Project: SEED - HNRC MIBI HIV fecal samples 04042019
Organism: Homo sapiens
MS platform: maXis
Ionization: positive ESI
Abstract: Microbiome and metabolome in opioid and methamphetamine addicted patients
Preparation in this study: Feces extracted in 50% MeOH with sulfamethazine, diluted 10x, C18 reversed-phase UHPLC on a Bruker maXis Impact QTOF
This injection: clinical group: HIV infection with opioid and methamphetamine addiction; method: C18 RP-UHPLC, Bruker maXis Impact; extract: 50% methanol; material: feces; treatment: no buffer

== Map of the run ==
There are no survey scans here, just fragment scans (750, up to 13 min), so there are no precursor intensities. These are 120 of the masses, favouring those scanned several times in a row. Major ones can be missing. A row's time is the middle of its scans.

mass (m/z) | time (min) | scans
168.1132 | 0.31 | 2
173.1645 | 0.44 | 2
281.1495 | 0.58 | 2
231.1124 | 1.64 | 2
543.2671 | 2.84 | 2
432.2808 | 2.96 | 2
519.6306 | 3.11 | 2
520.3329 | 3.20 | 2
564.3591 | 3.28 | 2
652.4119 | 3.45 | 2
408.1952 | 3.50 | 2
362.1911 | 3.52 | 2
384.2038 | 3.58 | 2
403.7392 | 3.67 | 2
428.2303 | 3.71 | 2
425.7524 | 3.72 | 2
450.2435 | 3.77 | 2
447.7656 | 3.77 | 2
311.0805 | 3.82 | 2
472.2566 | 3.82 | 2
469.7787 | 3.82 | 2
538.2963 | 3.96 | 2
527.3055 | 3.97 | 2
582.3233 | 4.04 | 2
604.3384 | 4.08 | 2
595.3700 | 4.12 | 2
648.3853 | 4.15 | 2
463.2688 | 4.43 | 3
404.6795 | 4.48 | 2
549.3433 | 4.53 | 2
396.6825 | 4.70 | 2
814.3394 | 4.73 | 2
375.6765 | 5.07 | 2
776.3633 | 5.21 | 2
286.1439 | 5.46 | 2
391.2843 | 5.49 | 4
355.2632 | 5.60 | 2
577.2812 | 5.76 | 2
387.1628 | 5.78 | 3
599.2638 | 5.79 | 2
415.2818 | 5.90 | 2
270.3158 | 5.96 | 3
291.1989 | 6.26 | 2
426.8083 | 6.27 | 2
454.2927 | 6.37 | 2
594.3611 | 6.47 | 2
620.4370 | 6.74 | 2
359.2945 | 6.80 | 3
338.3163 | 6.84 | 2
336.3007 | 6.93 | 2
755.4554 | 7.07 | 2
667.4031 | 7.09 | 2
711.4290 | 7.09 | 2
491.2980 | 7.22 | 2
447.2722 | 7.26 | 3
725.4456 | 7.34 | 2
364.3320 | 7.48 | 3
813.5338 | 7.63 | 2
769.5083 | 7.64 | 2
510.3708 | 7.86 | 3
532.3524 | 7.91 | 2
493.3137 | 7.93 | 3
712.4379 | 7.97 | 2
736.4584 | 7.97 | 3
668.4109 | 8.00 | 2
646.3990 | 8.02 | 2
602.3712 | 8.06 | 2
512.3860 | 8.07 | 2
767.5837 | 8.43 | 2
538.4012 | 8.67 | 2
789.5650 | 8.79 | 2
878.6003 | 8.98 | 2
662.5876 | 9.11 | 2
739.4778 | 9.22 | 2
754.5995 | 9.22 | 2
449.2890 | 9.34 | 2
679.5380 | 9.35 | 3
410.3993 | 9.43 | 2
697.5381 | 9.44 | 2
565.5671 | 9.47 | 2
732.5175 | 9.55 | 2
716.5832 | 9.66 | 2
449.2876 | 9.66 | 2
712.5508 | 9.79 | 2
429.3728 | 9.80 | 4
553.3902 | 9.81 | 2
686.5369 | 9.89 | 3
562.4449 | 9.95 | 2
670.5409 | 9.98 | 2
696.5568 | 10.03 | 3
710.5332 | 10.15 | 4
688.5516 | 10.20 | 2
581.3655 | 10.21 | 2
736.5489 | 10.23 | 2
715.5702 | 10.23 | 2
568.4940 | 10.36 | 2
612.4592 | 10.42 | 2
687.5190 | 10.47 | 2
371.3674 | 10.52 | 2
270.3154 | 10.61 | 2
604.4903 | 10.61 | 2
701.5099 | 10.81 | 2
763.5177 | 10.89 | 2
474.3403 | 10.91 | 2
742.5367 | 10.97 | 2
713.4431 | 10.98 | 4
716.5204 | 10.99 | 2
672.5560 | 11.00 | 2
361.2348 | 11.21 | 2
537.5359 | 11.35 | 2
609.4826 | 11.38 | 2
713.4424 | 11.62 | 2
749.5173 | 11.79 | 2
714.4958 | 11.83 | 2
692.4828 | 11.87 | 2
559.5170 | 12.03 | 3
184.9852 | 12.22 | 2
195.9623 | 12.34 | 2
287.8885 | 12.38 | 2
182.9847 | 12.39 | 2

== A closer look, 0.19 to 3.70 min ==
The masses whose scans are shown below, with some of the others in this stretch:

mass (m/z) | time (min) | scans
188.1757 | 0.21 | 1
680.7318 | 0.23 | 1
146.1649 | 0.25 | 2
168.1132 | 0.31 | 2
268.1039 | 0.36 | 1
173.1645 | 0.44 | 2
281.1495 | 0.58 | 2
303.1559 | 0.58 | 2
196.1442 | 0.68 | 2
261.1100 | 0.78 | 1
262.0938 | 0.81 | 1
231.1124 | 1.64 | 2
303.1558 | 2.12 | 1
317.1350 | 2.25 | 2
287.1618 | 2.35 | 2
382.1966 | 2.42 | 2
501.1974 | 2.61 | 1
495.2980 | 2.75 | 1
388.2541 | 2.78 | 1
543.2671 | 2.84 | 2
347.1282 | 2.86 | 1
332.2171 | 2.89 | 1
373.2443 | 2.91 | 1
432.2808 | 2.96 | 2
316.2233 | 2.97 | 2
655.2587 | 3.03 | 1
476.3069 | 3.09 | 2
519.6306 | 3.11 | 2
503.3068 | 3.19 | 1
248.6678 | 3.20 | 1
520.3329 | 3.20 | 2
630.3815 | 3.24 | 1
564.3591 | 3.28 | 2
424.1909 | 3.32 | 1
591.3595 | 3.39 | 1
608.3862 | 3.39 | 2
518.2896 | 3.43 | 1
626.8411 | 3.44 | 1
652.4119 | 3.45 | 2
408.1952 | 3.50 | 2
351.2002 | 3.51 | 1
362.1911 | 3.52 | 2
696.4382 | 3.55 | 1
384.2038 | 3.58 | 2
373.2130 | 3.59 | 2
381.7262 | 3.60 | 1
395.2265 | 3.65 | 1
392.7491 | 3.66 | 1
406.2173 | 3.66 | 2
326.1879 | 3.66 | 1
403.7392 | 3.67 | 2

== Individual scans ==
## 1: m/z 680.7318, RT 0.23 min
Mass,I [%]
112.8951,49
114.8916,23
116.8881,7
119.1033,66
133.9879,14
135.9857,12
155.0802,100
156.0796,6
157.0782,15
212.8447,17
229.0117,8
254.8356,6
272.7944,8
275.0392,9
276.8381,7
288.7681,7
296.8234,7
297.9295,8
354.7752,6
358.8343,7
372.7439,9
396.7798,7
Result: Likely inorganic or metal-containing ion.

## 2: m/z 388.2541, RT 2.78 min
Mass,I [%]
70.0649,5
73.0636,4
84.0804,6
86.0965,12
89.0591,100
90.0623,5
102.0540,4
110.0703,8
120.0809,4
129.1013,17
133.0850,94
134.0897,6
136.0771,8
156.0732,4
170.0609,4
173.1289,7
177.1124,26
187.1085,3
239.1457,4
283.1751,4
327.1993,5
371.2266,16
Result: Likely Octaethylene glycol, OCCOCCOCCOCCOCCOCCOCCOCCO (C16H34O9, [M+NH4]+).
Annotated peaks: 89.0591 C4H9O2+ (piece *CCOCCO); 133.0850 C6H13O3+ (piece *CCOCCOCCO); 177.1124 C8H17O4+ (piece *CCOCCOCCOCCO); 283.1751 C12H27O7+ (piece *OCCOCCOCCOCCOCCOCCO); 327.1993 C14H31O8+ (piece *OCCOCCOCCOCCOCCOCCOCCO); 371.2266 C16H35O9+ loss of NH3
Possible structures for C16H34O9 [M+NH4]+ (probability): Octaethylene glycol, OCCOCCOCCOCCOCCOCCOCCOCCO 0.87; something else 0.13

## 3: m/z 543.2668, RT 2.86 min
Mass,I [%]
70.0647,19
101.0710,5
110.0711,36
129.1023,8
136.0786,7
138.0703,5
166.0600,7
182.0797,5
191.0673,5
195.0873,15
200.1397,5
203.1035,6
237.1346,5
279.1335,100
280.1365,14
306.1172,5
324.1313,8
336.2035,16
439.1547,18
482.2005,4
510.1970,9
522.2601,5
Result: Low-mass fragments fit 129.1023 C6H13N2O+, 110.0711 C5H8N3+, 70.0647 C4H8N+. Possible markers: 110.0711 (histidine immonium), 70.0647 (proline immonium). No confident formula. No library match.

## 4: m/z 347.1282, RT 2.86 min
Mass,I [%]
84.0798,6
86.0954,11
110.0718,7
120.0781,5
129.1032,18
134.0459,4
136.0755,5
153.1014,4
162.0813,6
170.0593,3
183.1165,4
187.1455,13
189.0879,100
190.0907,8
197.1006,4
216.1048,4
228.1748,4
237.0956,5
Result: No confident formula. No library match.

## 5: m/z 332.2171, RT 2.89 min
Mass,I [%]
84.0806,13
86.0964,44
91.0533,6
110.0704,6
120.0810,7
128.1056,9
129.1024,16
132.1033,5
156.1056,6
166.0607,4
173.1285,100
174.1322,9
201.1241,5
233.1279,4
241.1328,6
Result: Ion C15H30N3O5+, likely [M+H]+ of C15H29N3O5; structure open. Class: Carboxylic acids and derivatives.
Annotated peaks: 84.0806 C5H10N+; 86.0964 C5H12N+; 91.0533 C7H7+; 110.0704 C5H8N3+; 120.0810 C8H10N+; 129.1024 C6H13N2O+; 166.0607 C7H8N3O2+; 173.1285 C8H17N2O2+ loss of C7H13NO3
Possible structures for C15H29N3O5 [M+H]+ (probability): Ser-Ile-Ile, CCC(C)C(NC(=O)C(NC(=O)C(N)CO)C(C)CC)C(=O)O 0.16; Ser-Ile-Leu, CCC(C)C(NC(=O)C(N)CO)C(=O)NC(CC(C)C)C(=O)O 0.10; Ser-Leu-Leu, CC(C)CC(NC(=O)C(CC(C)C)NC(=O)C(N)CO)C(=O)O 0.04; Ser-Leu-Ile, CCC(C)C(NC(=O)C(CC(C)C)NC(=O)C(N)CO)C(=O)O 0.04; something else 0.66

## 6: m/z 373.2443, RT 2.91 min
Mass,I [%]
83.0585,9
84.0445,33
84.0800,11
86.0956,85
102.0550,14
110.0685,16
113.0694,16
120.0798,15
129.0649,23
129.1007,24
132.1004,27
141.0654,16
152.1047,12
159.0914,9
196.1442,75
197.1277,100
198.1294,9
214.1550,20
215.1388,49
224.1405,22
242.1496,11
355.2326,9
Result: Ion C17H33N4O5+, likely [M+H]+ of C17H32N4O5; structure open.
Annotated peaks: 84.0445 C4H6NO+; 84.0800 C5H10N+; 86.0956 C5H12N+; 102.0550 C4H8NO2+; 120.0798 C8H10N+; 129.0649 C5H9N2O2+; 141.0654 C6H9N2O2+; 152.1047 C7H12N4+•; 159.0914 C10H11N2+; 196.1442 C10H18N3O+ loss of C7H15NO4; 197.1277 C10H17N2O2+ loss of C7H16N2O3; 214.1550 C10H20N3O2+ loss of C7H13NO3; 215.1388 C10H19N2O3+ loss of C7H14N2O2; 224.1405 C13H20O3+•; 242.1496 C11H20N3O3+ loss of C6H13NO2; 355.2326 C17H31N4O4+ loss of H2O
Possible structures for C17H32N4O5 [M+H]+ (probability): Gln-Ile-Leu, CCC(C)C(NC(=O)C(N)CCC(N)=O)C(=O)NC(CC(C)C)C(=O)O 0.13; Gln-Leu-Leu, CC(C)CC(NC(=O)C(CC(C)C)NC(=O)C(N)CCC(N)=O)C(=O)O 0.12; Gln-Leu-Ile, CCC(C)C(NC(=O)C(CC(C)C)NC(=O)C(N)CCC(N)=O)C(=O)O 0.08; Gln-Ile-Ile, CCC(C)C(NC(=O)C(NC(=O)C(N)CCC(N)=O)C(C)CC)C(=O)O 0.06; something else 0.61

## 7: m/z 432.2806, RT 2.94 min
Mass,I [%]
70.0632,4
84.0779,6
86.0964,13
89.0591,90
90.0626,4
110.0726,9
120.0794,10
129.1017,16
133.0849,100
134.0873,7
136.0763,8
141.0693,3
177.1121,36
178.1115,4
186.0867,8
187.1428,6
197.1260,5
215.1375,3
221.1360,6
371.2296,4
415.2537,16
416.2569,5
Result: Likely Nonaethylene glycol, OCCOCCOCCOCCOCCOCCOCCOCCOCCO (C18H38O10, [M+NH4]+).
Annotated peaks: 89.0591 C4H9O2+ (piece *CCOCCO); 133.0849 C6H13O3+ (piece *CCOCCOCCO); 177.1121 C8H17O4+ (piece *CCOCCOCCOCCO); 415.2537 C18H39O10+ loss of NH3
Possible structures for C18H38O10 [M+NH4]+ (probability): Nonaethylene glycol, OCCOCCOCCOCCOCCOCCOCCOCCOCCO 0.83; something else 0.17

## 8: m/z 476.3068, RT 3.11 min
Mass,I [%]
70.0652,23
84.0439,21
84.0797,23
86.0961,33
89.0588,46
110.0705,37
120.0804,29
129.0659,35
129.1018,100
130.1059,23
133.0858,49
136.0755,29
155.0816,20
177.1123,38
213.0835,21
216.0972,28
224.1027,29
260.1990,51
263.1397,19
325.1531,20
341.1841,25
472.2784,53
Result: Ion formula probably C20H46NO11+. A better scan would help confirm this.

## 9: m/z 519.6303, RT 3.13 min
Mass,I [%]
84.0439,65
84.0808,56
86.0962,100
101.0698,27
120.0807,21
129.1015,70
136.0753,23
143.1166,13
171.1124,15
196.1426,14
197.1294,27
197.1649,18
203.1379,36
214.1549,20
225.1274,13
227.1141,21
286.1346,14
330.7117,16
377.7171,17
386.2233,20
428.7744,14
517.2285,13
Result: Low-mass fragments fit 171.1124 C8H15N2O2+, 136.0753 C8H10NO+, 129.1015 C6H13N2O+, 120.0807 C8H10N+, 86.0962 C5H12N+, 84.0808 C5H10N+, 84.0439 C4H6NO+. Possible markers: 136.0753 (tyrosine immonium), 120.0807 (phenylalanine immonium), 86.0962 (leucine or isoleucine immonium). No confident formula. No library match.

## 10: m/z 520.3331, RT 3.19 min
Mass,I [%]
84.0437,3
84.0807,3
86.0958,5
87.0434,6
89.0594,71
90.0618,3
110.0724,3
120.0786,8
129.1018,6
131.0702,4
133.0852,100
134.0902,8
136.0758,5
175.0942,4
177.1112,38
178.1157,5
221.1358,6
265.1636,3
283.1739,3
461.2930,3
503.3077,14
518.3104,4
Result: Level 3: C22H46O12 | [M+NH4]+ | undecaethylene glycol or isomer | OCCOCCOCCOCCOCCOCCOCCOCCOCCOCCOCCO. Compound class: Organic oxygen compounds / Organooxygen compounds.
Annotated peaks: 87.0434 C4H7O2+; 89.0594 C4H9O2+; 131.0702 C6H11O3+; 133.0852 C6H13O3+; 177.1112 C8H17O4+

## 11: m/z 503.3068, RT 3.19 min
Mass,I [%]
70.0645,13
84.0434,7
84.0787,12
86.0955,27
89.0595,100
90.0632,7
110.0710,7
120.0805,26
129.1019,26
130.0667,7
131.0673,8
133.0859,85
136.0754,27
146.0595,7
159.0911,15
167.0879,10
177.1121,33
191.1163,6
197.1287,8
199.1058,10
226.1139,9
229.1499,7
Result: Elutes with scan 10, and the two masses fit one molecule, C22H46O12, as [M+NH4]+ there and [M+H]+ here. Going by this scan only: Low-mass fragments fit 159.0911 C10H11N2+, 136.0754 C8H10NO+, 133.0859 C6H13O3+, 129.1019 C6H13N2O+, 120.0805 C8H10N+, 110.0710 C5H8N3+, 89.0595 C4H9O2+, 70.0645 C4H8N+. Possible markers: 159.0911 (tryptophan immonium), 136.0754 (tyrosine immonium), 133.0859 (polyethylene glycol unit). No confident formula. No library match.

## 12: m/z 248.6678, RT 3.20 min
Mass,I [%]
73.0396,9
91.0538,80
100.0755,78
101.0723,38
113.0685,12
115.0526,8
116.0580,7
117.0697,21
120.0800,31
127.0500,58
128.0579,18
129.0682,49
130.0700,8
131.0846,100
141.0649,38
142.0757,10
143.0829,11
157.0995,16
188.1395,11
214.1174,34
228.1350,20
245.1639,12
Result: No confident formula. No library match.

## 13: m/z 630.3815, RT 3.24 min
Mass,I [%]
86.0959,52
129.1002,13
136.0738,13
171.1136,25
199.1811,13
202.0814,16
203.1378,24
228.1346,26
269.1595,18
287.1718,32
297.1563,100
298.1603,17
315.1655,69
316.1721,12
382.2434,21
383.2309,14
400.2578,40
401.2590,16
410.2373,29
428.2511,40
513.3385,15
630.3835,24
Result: Ion C28H52N7O9+, likely [M+H]+ of C28H51N7O9; structure open.
Annotated peaks: 86.0959 C5H12N+; 136.0738 C6H8N4+•; 202.0814 C7H12N3O4+; 203.1378 C9H19N2O3+; 297.1563 C15H23NO5+•; 315.1655 C13H23N4O5+; 316.1721 C11H22N7O4+; 428.2511 C21H36N2O7+•; 513.3385 C24H45N6O6+ loss of C4H7NO3; 630.3835 precursor

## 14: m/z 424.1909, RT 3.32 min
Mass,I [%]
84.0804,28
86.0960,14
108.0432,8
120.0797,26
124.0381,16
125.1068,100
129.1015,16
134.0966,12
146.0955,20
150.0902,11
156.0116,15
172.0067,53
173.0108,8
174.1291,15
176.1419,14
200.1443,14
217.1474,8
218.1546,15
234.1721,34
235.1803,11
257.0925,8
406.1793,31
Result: Ion C20H30N3O5S+, likely [M+H]+ of C20H29N3O5S; structure open. Class: Benzene and substituted derivatives.
Annotated peaks: 84.0804 C5H10N+; 86.0960 C5H12N+; 108.0432 C6H6NO+; 120.0797 C8H10N+; 124.0381 C6H6NO2+; 125.1068 C7H13N2+; 129.1015 C6H13N2O+; 134.0966 C9H12N+; 146.0955 C10H12N+; 150.0902 C9H12NO+; 156.0116 C6H6NO2S+; 172.0067 C6H6NO3S+; 176.1419 C12H18N+; 234.1721 C14H22N2O+•; 235.1803 C14H23N2O+ loss of C6H7NO4S; 406.1793 C20H28N3O4S+ loss of H2O

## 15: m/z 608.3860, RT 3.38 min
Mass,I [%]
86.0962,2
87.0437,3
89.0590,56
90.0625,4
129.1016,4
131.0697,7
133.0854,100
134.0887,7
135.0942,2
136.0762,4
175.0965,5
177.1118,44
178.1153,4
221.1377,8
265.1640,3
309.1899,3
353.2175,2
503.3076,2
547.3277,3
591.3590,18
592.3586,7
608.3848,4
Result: [M+NH4]+ of C26H54O14. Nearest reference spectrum HO-PEG13-OH, OCCOCCOCCOCCOCCOCCOCCOCCOCCOCCOCCOCCOCCO; the fit is partial, so an isomer is as likely.
Annotated peaks: 87.0437 C4H7O2+; 89.0590 C4H9O2+; 133.0854 C6H13O3+; 177.1118 C8H17O4+; 221.1377 C10H21O5+; 265.1640 C12H25O6+; 309.1899 C14H29O7+; 608.3848 precursor

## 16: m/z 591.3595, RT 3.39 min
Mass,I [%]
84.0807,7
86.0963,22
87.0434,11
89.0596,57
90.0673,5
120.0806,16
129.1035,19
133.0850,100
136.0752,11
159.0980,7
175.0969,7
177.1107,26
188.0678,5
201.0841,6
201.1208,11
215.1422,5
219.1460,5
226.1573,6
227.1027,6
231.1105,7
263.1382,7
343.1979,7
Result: Comes out with scan 15, and together they fit one molecule, C26H54O14, as [M+NH4]+ there and [M+H]+ here. Going by this scan only: Low-mass fragments fit 136.0752 C8H10NO+, 120.0806 C8H10N+, 89.0596 C4H9O2+, 87.0434 C4H7O2+, 86.0963 C5H12N+, 84.0807 C5H10N+. Possible markers: 120.0806 (phenylalanine immonium), 89.0596 (polyethylene glycol unit), 86.0963 (leucine or isoleucine immonium). No confident formula. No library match.

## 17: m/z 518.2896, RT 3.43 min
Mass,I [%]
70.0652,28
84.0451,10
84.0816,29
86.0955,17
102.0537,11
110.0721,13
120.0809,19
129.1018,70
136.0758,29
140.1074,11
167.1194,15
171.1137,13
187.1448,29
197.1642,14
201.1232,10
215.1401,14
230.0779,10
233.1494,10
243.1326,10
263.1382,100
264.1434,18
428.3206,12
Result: Low-mass fragments fit 136.0758 C8H10NO+, 129.1018 C6H13N2O+, 120.0809 C8H10N+, 70.0652 C4H8N+. Possible markers: 136.0758 (tyrosine immonium), 120.0809 (phenylalanine immonium), 70.0652 (proline immonium). No confident formula. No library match.

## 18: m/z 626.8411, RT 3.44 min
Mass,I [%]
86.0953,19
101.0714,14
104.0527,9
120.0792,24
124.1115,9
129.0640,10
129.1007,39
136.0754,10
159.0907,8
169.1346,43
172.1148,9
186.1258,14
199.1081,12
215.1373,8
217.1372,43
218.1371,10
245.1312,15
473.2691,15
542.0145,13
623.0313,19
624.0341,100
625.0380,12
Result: Low-mass fragments fit 159.0907 C10H11N2+, 136.0754 C8H10NO+, 124.1115 C8H14N+. No confident formula. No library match.

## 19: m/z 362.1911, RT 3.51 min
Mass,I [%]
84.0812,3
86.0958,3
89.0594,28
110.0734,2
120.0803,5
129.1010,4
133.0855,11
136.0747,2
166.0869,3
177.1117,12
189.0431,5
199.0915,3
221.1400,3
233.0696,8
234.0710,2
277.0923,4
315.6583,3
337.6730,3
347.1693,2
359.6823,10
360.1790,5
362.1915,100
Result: Low-mass fragments fit 133.0855 C6H13O3+, 120.0803 C8H10N+, 89.0594 C4H9O2+, 86.0958 C5H12N+. Possible markers: 133.0855 (polyethylene glycol unit), 120.0803 (phenylalanine immonium), 89.0594 (polyethylene glycol unit). No confident formula. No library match.

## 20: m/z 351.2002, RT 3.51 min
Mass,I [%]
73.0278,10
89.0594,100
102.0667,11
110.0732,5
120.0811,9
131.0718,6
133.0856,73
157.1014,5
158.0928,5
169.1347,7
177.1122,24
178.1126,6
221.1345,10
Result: Low-mass fragments fit 133.0856 C6H13O3+, 89.0594 C4H9O2+, 73.0278 C3H5O2+. Possible markers: 133.0856 (polyethylene glycol unit), 89.0594 (polyethylene glycol unit). Formula candidates: C16H31O8+ 0.20. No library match.

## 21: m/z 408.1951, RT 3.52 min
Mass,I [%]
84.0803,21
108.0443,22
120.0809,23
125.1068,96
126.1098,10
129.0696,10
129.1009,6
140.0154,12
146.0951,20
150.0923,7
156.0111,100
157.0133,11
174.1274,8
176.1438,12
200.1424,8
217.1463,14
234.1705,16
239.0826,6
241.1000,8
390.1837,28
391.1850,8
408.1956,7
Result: [M+H]+ of C20H29N3O4S; best candidate, uncertain: CC(C)(O)CN(CC(O)C(N)Cc1ccccc1)S(=O)(=O)c1ccc(N)cc1. Class: Benzene and substituted derivatives.
Annotated peaks: 84.0803 C5H10N+; 108.0443 C6H6NO+; 120.0809 C8H10N+; 125.1068 C7H13N2+; 129.0696 C10H9+; 129.1009 C6H13N2O+; 140.0154 C6H6NOS+; 146.0951 C10H12N+; 156.0111 C6H6NO2S+; 174.1274 C12H16N+; 176.1438 C12H18N+; 200.1424 C14H18N+; 217.1463 C14H19NO+•; 390.1837 C20H28N3O3S+ loss of H2O; 408.1956 precursor
Possible structures for C20H29N3O4S [M+H]+ (probability): CC(C)(O)CN(CC(O)C(N)Cc1ccccc1)S(=O)(=O)c1ccc(N)cc1 0.54; something else 0.46

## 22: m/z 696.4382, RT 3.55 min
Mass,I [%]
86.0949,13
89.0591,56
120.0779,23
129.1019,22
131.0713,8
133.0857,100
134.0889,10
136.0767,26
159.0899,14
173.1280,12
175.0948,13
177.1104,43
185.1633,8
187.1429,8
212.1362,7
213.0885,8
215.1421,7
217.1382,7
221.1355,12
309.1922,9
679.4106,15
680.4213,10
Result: [M+NH4]+ of C30H62O16; best candidate, uncertain: HO-PEG15-OH, OCCOCCOCCOCCOCCOCCOCCOCCOCCOCCOCCOCCOCCOCCOCCO. A better scan would help confirm this.
Annotated peaks: 89.0591 C4H9O2+; 133.0857 C6H13O3+; 215.1421 C15H19O+; 679.4106 C30H63O16+ loss of NH3
Possible structures for C30H62O16 [M+NH4]+ (probability): HO-PEG15-OH, OCCOCCOCCOCCOCCOCCOCCOCCOCCOCCOCCOCCOCCOCCOCCO 0.69; something else 0.31

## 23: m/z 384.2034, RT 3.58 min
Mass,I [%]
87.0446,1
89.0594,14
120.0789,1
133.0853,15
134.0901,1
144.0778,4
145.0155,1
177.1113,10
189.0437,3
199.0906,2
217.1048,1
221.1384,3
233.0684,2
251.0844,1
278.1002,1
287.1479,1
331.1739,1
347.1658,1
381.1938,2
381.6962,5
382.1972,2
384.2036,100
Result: Low-mass fragments fit 133.0853 C6H13O3+, 89.0594 C4H9O2+. Possible markers: 133.0853 (polyethylene glycol unit), 89.0594 (polyethylene glycol unit). No confident formula. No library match.

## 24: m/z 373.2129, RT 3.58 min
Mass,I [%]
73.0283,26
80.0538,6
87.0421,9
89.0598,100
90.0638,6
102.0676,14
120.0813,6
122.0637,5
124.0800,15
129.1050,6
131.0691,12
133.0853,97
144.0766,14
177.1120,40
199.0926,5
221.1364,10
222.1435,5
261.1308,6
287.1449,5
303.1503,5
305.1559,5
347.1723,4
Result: Likely magnesium adduct ion: MgC17H35NO4S+.

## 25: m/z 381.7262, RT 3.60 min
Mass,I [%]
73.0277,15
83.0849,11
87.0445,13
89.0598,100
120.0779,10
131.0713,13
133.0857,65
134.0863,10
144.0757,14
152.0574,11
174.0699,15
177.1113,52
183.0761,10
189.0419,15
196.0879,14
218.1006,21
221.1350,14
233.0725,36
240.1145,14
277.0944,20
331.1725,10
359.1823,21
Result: Low-mass fragments fit 133.0857 C6H13O3+, 89.0598 C4H9O2+, 83.0849 C6H11+, 73.0277 C3H5O2+. Possible markers: 133.0857 (polyethylene glycol unit), 89.0598 (polyethylene glycol unit). No confident formula. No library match.

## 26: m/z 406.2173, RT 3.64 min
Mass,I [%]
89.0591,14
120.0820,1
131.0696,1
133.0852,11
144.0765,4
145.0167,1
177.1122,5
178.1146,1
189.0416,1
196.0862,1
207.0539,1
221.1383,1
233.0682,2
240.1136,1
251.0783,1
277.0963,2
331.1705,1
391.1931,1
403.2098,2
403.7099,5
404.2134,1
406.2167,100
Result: Low-mass fragments fit 144.0765 C5H10N3O2+, 133.0852 C6H13O3+, 131.0696 C6H11O3+, 89.0591 C4H9O2+. Possible markers: 133.0852 (polyethylene glycol unit), 89.0591 (polyethylene glycol unit). No confident formula. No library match.

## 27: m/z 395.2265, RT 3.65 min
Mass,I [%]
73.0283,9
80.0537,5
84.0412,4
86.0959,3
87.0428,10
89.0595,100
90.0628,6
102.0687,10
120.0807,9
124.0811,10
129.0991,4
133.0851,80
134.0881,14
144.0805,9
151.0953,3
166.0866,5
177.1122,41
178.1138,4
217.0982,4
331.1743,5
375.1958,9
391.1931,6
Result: Likely magnesium adduct ion: MgC18H33N3O5+.

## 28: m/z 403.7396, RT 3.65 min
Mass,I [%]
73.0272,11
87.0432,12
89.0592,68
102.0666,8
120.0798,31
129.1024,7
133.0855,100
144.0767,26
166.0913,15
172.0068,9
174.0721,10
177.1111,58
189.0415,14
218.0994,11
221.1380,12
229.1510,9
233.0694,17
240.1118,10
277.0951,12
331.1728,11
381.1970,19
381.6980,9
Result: Low-mass fragments fit 144.0767 C5H10N3O2+, 133.0855 C6H13O3+, 129.1024 C6H13N2O+, 89.0592 C4H9O2+. Possible markers: 133.0855 (polyethylene glycol unit), 89.0592 (polyethylene glycol unit). No confident formula. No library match.

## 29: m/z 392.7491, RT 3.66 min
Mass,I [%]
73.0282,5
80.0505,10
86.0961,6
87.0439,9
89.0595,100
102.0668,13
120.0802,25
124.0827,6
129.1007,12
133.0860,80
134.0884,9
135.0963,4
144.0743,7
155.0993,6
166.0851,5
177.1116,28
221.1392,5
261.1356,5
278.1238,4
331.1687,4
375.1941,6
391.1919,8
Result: Low-mass fragments fit 133.0860 C6H13O3+, 120.0802 C8H10N+, 89.0595 C4H9O2+, 87.0439 C4H7O2+, 86.0961 C5H12N+. Possible markers: 133.0860 (polyethylene glycol unit), 120.0802 (phenylalanine immonium), 89.0595 (polyethylene glycol unit). No confident formula. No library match.

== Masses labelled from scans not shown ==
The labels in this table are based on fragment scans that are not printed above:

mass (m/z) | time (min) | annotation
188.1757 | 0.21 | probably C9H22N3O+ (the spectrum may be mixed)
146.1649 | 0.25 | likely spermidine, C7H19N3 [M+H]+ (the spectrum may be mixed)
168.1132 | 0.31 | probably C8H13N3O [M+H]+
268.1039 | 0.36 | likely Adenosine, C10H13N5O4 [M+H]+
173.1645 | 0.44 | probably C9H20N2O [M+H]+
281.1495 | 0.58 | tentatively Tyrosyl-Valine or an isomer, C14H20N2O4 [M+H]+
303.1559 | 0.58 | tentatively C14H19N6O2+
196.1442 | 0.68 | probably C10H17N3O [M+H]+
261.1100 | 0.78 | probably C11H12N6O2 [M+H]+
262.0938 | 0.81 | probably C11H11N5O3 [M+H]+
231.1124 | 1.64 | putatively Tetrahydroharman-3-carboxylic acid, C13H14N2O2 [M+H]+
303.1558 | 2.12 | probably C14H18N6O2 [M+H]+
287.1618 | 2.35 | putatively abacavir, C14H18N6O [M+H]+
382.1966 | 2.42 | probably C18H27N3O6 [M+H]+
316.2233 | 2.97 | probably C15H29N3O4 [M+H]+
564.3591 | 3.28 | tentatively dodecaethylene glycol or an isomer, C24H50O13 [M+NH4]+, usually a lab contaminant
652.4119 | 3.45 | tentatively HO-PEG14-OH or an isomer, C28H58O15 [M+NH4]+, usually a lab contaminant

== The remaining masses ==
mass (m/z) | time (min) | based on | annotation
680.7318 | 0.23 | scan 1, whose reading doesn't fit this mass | not assigned
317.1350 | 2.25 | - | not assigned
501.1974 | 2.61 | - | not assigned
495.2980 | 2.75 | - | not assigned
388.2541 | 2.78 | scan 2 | likely Octaethylene glycol, C16H34O9 [M+NH4]+, usually a lab contaminant
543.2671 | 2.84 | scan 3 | not assigned
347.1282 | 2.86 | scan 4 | not assigned
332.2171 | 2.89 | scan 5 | probably C15H29N3O5 [M+H]+
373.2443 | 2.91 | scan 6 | probably C17H32N4O5 [M+H]+
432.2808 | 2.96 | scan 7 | likely Nonaethylene glycol, C18H38O10 [M+NH4]+, usually a lab contaminant
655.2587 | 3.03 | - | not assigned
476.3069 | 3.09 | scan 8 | tentatively C20H46NO11+
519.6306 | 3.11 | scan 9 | not assigned
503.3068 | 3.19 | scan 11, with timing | probably [M+H]+ of the molecule that gives 520.3329 (tentatively undecaethylene glycol or an isomer), usually a lab contaminant
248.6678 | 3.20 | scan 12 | not assigned
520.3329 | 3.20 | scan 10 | tentatively undecaethylene glycol or an isomer, C22H46O12 [M+NH4]+, usually a lab contaminant
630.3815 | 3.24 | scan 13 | probably C28H51N7O9 [M+H]+
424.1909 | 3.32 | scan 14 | probably C20H29N3O5S [M+H]+
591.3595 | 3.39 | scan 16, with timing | probably [M+H]+ of the molecule that gives 608.3862 (tentatively HO-PEG13-OH or an isomer), usually a lab contaminant
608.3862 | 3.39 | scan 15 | tentatively HO-PEG13-OH or an isomer, C26H54O14 [M+NH4]+, usually a lab contaminant
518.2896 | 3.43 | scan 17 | not assigned
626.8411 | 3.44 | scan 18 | not assigned
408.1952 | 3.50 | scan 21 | tentatively CC(C)(O)CN(CC(O)C(N)Cc1ccccc1)S(=O)(=O)c1ccc(N)cc1, C20H29N3O4S [M+H]+
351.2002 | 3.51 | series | likely a PEG-type polymer or detergent, in a series with steps of C2H4O
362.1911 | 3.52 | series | likely a PEG-type polymer or detergent, in a series with steps of C2H4O
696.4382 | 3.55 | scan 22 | tentatively HO-PEG15-OH, C30H62O16 [M+NH4]+, usually a lab contaminant
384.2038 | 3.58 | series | likely a PEG-type polymer or detergent, in a series with steps of C2H4O
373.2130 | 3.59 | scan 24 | probably a magnesium adduct ion, in a PEG-type series, so probably a contaminant
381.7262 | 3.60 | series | likely a PEG-type polymer or detergent, in a series with steps of C2H4O
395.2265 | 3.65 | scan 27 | probably a magnesium adduct ion, in a PEG-type series, so probably a contaminant
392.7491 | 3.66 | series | likely a PEG-type polymer or detergent, in a series with steps of C2H4O
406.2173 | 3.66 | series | likely a PEG-type polymer or detergent, in a series with steps of C2H4O
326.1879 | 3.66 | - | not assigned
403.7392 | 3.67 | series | likely a PEG-type polymer or detergent, in a series with steps of C2H4O

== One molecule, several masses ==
- At 3.20 min, 2 masses probably come from one molecule, tentatively undecaethylene glycol or an isomer (C22H46O12), usually a lab contaminant: 520.3329 [M+NH4]+ and 503.3068 [M+H]+.
- At 3.39 min, 2 masses probably come from one molecule, tentatively HO-PEG13-OH or an isomer (C26H54O14), usually a lab contaminant: 608.3862 [M+NH4]+ and 591.3595 [M+H]+.